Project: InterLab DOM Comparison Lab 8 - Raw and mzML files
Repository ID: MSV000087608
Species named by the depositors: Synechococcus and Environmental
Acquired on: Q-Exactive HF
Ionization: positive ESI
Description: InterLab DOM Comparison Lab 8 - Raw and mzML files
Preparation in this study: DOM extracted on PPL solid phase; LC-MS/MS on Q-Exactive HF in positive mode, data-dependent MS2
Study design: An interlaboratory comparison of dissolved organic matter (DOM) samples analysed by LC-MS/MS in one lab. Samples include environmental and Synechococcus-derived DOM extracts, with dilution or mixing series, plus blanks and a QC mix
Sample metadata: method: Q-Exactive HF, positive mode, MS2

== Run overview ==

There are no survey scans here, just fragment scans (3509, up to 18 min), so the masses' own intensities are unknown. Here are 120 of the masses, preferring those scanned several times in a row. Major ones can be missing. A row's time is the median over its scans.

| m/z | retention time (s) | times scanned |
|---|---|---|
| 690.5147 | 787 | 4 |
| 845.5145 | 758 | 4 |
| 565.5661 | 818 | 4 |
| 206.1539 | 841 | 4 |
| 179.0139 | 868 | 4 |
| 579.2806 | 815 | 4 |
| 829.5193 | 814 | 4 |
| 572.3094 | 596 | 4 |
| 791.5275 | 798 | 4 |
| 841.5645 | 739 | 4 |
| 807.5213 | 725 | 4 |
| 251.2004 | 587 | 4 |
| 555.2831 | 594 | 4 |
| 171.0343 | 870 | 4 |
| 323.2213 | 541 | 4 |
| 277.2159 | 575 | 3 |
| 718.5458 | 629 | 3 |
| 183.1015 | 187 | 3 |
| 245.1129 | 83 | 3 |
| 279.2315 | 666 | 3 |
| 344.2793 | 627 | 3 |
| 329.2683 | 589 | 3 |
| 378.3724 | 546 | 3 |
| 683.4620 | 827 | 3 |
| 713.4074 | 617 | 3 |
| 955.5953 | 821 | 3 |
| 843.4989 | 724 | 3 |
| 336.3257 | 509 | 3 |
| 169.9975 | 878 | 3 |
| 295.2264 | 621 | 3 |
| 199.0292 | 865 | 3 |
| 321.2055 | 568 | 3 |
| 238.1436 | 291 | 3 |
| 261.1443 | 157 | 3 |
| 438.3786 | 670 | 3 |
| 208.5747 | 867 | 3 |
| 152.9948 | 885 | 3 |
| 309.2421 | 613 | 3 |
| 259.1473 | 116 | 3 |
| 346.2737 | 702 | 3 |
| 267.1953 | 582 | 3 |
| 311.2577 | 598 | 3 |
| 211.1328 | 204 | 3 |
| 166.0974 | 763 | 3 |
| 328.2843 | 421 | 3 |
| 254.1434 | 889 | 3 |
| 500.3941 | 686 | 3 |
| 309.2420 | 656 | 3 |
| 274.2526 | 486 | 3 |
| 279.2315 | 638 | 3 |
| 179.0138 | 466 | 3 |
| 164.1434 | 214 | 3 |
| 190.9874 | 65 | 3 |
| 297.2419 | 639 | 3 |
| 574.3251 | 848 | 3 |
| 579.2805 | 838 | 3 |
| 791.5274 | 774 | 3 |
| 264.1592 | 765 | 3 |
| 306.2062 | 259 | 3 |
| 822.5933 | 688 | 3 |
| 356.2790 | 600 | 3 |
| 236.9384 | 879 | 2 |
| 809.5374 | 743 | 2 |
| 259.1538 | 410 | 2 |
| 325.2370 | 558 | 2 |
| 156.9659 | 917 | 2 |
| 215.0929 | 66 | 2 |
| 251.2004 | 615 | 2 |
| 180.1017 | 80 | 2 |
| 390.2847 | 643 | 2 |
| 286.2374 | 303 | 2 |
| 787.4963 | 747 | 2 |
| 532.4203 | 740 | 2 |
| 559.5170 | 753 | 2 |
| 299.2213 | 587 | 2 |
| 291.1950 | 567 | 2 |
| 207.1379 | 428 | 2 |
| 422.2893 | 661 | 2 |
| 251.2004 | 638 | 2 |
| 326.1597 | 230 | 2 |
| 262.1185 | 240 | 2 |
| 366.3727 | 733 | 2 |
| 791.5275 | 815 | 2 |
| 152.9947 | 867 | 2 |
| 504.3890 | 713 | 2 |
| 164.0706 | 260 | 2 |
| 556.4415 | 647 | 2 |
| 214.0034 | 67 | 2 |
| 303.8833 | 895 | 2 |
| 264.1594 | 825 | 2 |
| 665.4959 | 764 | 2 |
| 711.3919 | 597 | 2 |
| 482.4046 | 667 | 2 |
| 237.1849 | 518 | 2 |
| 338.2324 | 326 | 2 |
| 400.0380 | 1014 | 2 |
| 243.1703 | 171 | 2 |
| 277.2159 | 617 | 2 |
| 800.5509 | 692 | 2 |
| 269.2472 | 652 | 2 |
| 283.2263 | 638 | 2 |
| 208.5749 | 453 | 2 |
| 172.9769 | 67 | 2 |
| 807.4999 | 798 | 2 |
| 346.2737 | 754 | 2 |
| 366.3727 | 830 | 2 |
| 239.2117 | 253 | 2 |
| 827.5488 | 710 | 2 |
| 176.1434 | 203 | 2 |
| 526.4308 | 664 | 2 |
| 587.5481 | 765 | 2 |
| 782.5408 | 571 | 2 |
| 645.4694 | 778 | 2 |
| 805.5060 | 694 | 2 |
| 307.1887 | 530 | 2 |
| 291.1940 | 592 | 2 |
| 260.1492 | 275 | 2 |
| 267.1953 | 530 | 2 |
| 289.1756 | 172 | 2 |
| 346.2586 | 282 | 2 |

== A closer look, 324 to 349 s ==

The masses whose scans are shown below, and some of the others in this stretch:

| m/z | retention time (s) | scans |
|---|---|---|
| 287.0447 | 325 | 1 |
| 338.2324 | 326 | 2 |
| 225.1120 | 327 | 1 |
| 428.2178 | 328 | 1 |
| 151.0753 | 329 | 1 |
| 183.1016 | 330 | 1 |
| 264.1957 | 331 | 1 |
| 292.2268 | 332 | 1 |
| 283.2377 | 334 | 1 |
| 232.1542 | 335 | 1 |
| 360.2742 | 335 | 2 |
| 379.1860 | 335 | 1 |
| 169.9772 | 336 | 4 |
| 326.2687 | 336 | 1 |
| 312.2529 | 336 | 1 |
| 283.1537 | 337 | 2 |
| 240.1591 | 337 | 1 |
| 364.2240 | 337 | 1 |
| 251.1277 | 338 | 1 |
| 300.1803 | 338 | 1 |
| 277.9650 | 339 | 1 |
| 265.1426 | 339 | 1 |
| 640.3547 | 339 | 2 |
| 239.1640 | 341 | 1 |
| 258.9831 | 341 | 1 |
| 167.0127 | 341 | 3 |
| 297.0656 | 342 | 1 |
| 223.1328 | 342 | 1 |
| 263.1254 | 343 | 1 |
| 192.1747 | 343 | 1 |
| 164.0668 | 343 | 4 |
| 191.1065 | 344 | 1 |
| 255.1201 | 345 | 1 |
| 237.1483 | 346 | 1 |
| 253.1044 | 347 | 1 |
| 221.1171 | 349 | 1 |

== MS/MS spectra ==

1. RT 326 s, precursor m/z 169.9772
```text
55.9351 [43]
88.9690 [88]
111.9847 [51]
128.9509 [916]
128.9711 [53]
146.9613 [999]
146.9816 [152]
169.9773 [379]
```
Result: Reads as inorganic or metal-containing ion.

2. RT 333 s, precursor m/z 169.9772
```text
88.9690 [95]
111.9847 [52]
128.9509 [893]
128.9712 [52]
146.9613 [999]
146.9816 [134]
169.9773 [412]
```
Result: Reads as inorganic or metal-containing ion.

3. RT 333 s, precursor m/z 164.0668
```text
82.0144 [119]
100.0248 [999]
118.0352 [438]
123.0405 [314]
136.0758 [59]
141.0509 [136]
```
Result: Reads as magnesium adduct ion (MgC6H10N3O+).

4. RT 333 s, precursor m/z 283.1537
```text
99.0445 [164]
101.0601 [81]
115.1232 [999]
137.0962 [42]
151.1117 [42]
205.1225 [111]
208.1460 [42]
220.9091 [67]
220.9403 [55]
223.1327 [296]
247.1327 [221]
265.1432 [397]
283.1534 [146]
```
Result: Likely formula C15H22O5 ([M+H]+, ion C15H23O5+).
Peak formulas, by exact mass:
  99.0445 C5H7O2+
  101.0601 C5H9O2+
  137.0962 C9H13O+
  151.1117 C10H15O+
  205.1225 C13H17O2+
  223.1327 C13H19O3+
  247.1327 C15H19O3+
  265.1432 C15H21O4+
  283.1534 precursor

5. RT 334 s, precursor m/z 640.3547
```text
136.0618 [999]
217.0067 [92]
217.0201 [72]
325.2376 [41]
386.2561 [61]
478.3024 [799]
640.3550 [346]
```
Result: Best ion formula, uncertain: C30H50N5O10+.
Peak formulas, by exact mass:
  136.0618 C5H6N5+
  325.2376 C19H33O4+
  386.2561 C21H32N5O2+
  640.3550 precursor

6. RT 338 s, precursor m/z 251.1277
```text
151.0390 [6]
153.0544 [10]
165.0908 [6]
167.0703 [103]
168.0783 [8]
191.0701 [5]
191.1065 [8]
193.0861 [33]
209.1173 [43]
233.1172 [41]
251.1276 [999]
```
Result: Likely formula C14H18O4 ([M+H]+, ion C14H19O4+).
Peak formulas, by exact mass:
  151.0390 C8H7O3+
  153.0544 C8H9O3+
  165.0908 C10H13O2+
  167.0703 C9H11O3+
  191.0701 C11H11O3+
  191.1065 C12H15O2+
  193.0861 C11H13O3+
  209.1173 C12H17O3+
  233.1172 C14H17O3+
  251.1276 precursor

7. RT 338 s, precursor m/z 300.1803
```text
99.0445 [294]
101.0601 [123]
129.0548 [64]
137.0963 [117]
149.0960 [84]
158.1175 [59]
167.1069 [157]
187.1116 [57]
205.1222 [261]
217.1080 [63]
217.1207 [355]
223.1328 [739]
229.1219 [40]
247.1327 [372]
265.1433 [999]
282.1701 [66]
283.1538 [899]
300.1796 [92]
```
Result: Elutes with scan 4, and the two masses fit one molecule, C15H22O5, as [M+H]+ there and [M+NH4]+ here. So this ion is probably C15H26NO5+.
Peak formulas, by exact mass:
  99.0445 C5H7O2+
  101.0601 C5H9O2+
  129.0548 C6H9O3+
  137.0963 C9H13O+
  149.0960 C10H13O+
  158.1175 C8H16NO2+
  167.1069 C10H15O2+
  187.1116 C13H15O+
  205.1222 C13H17O2+
  217.1080 C10H17O5+
  223.1328 C13H19O3+
  229.1219 C15H17O2+
  247.1327 C15H19O3+
  265.1433 C15H21O4+
  282.1701 C15H24NO4+
  283.1538 C15H23O5+
  300.1796 precursor

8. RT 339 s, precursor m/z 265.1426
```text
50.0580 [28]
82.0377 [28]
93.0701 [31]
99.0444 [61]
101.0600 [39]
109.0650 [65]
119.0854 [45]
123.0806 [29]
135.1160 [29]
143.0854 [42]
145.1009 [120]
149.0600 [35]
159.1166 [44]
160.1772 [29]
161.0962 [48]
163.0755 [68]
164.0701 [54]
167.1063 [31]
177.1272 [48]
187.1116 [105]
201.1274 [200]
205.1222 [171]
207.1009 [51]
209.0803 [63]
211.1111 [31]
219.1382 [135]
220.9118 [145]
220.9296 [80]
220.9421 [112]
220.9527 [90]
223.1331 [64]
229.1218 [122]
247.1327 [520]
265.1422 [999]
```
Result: Comes out with scan 4, and together they fit one molecule, C15H22O5, as [M+H]+ there and [M+H-H2O]+ here. From this scan alone: Precursor loses H2O to 247.1327, CH2O2 to 219.1382, C2H4O2 to 205.1222, CH2O2 + H2O to 201.1274. Formula candidates: C15H21O4+ 0.90. Under C15H21O4+: fragment formulas: 247.1327 C15H19O3+, 229.1218 C15H17O2+, 223.1331 C13H19O3+, 219.1382 C14H19O2+, 211.1111 C15H15O+, 209.0803 C11H13O4+, 205.1222 C13H17O2+, 201.1274 C14H17O+, 187.1116 C13H15O+, 177.1272 C12H17O+, 167.1063 C10H15O2+, 163.0755 C10H11O2+, 161.0962 C11H13O+, 159.1166 C12H15+, 149.0600 C9H9O2+, 145.1009 C11H13+, 143.0854 C11H11+, 123.0806 C8H11O+, 119.0854 C9H11+, 109.0650 C7H9O+, 101.0600 C5H9O2+, 99.0444 C5H7O2+, 93.0701 C7H9+. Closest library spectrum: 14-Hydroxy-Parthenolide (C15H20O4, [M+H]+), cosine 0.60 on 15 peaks; too weak to name it.

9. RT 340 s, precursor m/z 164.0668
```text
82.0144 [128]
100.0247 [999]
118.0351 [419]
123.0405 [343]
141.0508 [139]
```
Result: Reads as magnesium adduct ion (MgC6H10N3O+).

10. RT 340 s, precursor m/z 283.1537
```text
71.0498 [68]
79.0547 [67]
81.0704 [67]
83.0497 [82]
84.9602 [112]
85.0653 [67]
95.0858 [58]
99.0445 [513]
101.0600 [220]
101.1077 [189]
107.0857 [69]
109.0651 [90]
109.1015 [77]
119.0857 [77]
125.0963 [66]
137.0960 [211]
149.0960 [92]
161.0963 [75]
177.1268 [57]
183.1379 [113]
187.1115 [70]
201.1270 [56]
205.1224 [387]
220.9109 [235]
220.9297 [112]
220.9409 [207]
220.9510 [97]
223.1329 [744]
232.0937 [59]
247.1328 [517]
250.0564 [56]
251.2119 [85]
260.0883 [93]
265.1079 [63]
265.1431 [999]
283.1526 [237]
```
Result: The ion is C15H23O5+.
Possible structures for C15H22O5 [M+H]+ (probability):
  CC1CCC2C3(COC4OC5(C)CCC1C42OO5)CO3 (19%)
  artemisinin, CC1CCC2C(C)C(=O)OC3OC4(C)CCC1C32OO4 (18%)
  C=C1C(OO)OC2OC3(C)CCC4C(C)CCC1C24O3 (15%)
  not listed (48%)
Peak formulas, by exact mass:
  71.0498 C4H7O+
  79.0547 C6H7+
  81.0704 C6H9+
  83.0497 C5H7O+
  85.0653 C5H9O+
  95.0858 C7H11+
  99.0445 C5H7O2+
  101.0600 C5H9O2+
  107.0857 C8H11+
  109.0651 C7H9O+
  109.1015 C8H13+
  119.0857 C9H11+
  125.0963 C8H13O+
  137.0960 C9H13O+
  149.0960 C10H13O+
  161.0963 C11H13O+
  177.1268 C12H17O+
  183.1379 C11H19O2+
  187.1115 C13H15O+
  201.1270 C14H17O+
  205.1224 C13H17O2+
  223.1329 C13H19O3+
  247.1328 C15H19O3+
  265.1431 C15H21O4+
  283.1526 precursor

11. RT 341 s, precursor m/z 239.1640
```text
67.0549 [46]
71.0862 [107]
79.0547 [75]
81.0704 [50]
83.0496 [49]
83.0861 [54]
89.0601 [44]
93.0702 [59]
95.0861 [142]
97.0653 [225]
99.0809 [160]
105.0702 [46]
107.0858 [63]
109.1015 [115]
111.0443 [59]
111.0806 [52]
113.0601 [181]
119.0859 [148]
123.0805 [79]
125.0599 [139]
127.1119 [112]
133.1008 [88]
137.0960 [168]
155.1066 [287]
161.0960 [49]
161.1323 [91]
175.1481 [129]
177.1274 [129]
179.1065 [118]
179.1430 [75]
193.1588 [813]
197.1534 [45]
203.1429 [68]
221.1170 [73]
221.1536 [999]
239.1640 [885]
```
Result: The ion is C14H23O3+.
Peak formulas, by exact mass:
  67.0549 C5H7+
  71.0862 C5H11+
  79.0547 C6H7+
  81.0704 C6H9+
  83.0496 C5H7O+
  83.0861 C6H11+
  93.0702 C7H9+
  95.0861 C7H11+
  97.0653 C6H9O+
  99.0809 C6H11O+
  105.0702 C8H9+
  107.0858 C8H11+
  109.1015 C8H13+
  111.0443 C6H7O2+
  111.0806 C7H11O+
  113.0601 C6H9O2+
  119.0859 C9H11+
  123.0805 C8H11O+
  125.0599 C7H9O2+
  127.1119 C8H15O+
  133.1008 C10H13+
  137.0960 C9H13O+
  155.1066 C9H15O2+
  161.0960 C11H13O+
  161.1323 C12H17+
  175.1481 C13H19+
  177.1274 C12H17O+
  179.1065 C11H15O2+
  179.1430 C12H19O+
  193.1588 C13H21O+
  197.1534 C12H21O2+
  203.1429 C14H19O+
  221.1536 C14H21O2+
  239.1640 precursor

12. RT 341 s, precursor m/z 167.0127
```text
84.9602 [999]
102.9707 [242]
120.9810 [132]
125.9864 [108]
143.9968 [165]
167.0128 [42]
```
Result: Reads as inorganic or metal-containing ion.

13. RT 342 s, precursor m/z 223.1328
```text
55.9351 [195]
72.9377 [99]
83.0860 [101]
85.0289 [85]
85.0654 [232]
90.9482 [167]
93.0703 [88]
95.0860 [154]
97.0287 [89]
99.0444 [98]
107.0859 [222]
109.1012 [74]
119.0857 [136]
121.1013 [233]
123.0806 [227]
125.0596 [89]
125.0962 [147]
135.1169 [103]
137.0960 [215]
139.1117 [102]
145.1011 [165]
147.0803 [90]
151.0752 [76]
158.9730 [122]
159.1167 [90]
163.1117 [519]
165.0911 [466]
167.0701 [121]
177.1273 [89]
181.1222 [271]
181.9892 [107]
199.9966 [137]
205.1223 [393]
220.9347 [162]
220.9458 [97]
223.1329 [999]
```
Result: The ion is C13H19O3+.
Peak formulas, by exact mass:
  83.0860 C6H11+
  85.0289 C4H5O2+
  85.0654 C5H9O+
  93.0703 C7H9+
  95.0860 C7H11+
  97.0287 C5H5O2+
  99.0444 C5H7O2+
  107.0859 C8H11+
  109.1012 C8H13+
  119.0857 C9H11+
  121.1013 C9H13+
  123.0806 C8H11O+
  125.0596 C7H9O2+
  125.0962 C8H13O+
  135.1169 C10H15+
  137.0960 C9H13O+
  139.1117 C9H15O+
  145.1011 C11H13+
  147.0803 C10H11O+
  151.0752 C9H11O2+
  159.1167 C12H15+
  163.1117 C11H15O+
  165.0911 C10H13O2+
  167.0701 C9H11O3+
  177.1273 C12H17O+
  181.1222 C11H17O2+
  205.1223 C13H17O2+
  223.1329 precursor

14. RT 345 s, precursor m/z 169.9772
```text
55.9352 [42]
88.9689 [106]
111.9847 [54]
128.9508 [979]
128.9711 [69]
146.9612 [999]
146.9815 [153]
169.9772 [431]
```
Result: Reads as inorganic or metal-containing ion.

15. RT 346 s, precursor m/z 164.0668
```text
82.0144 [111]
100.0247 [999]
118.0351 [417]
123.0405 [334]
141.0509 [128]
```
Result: Reads as magnesium adduct ion (MgC6H10N3O+).

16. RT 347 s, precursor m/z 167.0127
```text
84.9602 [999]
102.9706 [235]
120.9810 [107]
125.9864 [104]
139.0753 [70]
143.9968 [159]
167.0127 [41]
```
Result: Reads as inorganic or metal-containing ion.

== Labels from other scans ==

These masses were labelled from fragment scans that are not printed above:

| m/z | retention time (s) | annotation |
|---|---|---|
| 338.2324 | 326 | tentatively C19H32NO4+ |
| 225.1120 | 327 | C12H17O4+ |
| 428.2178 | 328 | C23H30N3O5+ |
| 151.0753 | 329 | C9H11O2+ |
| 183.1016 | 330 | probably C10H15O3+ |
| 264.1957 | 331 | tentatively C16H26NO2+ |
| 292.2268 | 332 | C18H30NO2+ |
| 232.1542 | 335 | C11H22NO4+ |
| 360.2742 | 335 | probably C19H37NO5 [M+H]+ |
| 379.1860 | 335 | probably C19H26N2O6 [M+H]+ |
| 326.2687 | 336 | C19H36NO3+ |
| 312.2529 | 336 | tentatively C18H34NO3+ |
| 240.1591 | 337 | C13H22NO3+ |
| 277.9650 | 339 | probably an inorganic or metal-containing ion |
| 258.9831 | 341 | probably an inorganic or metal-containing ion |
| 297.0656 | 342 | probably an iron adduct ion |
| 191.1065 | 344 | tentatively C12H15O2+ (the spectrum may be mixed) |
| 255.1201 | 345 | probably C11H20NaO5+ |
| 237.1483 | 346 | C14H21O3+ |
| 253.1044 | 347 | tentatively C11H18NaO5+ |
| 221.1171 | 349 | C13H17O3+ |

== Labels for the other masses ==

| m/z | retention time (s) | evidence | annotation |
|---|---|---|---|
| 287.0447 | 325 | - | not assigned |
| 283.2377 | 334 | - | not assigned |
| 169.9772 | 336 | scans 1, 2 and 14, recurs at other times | probably an inorganic or metal-containing ion (perhaps background, or a peak's tail) |
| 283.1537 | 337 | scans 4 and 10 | probably C15H22O5 [M+H]+ |
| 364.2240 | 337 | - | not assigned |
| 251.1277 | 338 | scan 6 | probably C14H18O4 [M+H]+ |
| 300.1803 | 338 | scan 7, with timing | probably [M+NH4]+ of the molecule that gives 283.1537 (C15H22O5) |
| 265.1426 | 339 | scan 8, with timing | probably [M+H-H2O]+ of the molecule that gives 283.1537 (C15H22O5) |
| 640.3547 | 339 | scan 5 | tentatively C30H50N5O10+ |
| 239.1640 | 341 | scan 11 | C14H23O3+ |
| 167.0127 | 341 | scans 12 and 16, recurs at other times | probably an inorganic or metal-containing ion (perhaps background, or a peak's tail) |
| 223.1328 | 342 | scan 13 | C13H19O3+ |
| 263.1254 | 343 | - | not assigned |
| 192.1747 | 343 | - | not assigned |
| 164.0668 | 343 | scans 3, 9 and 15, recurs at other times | probably a magnesium adduct ion (perhaps background, or a peak's tail) |

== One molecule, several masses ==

- At 337 s, 3 masses probably come from one molecule, C15H22O5: 283.1537 [M+H]+, 300.1803 [M+NH4]+ and 265.1426 [M+H-H2O]+.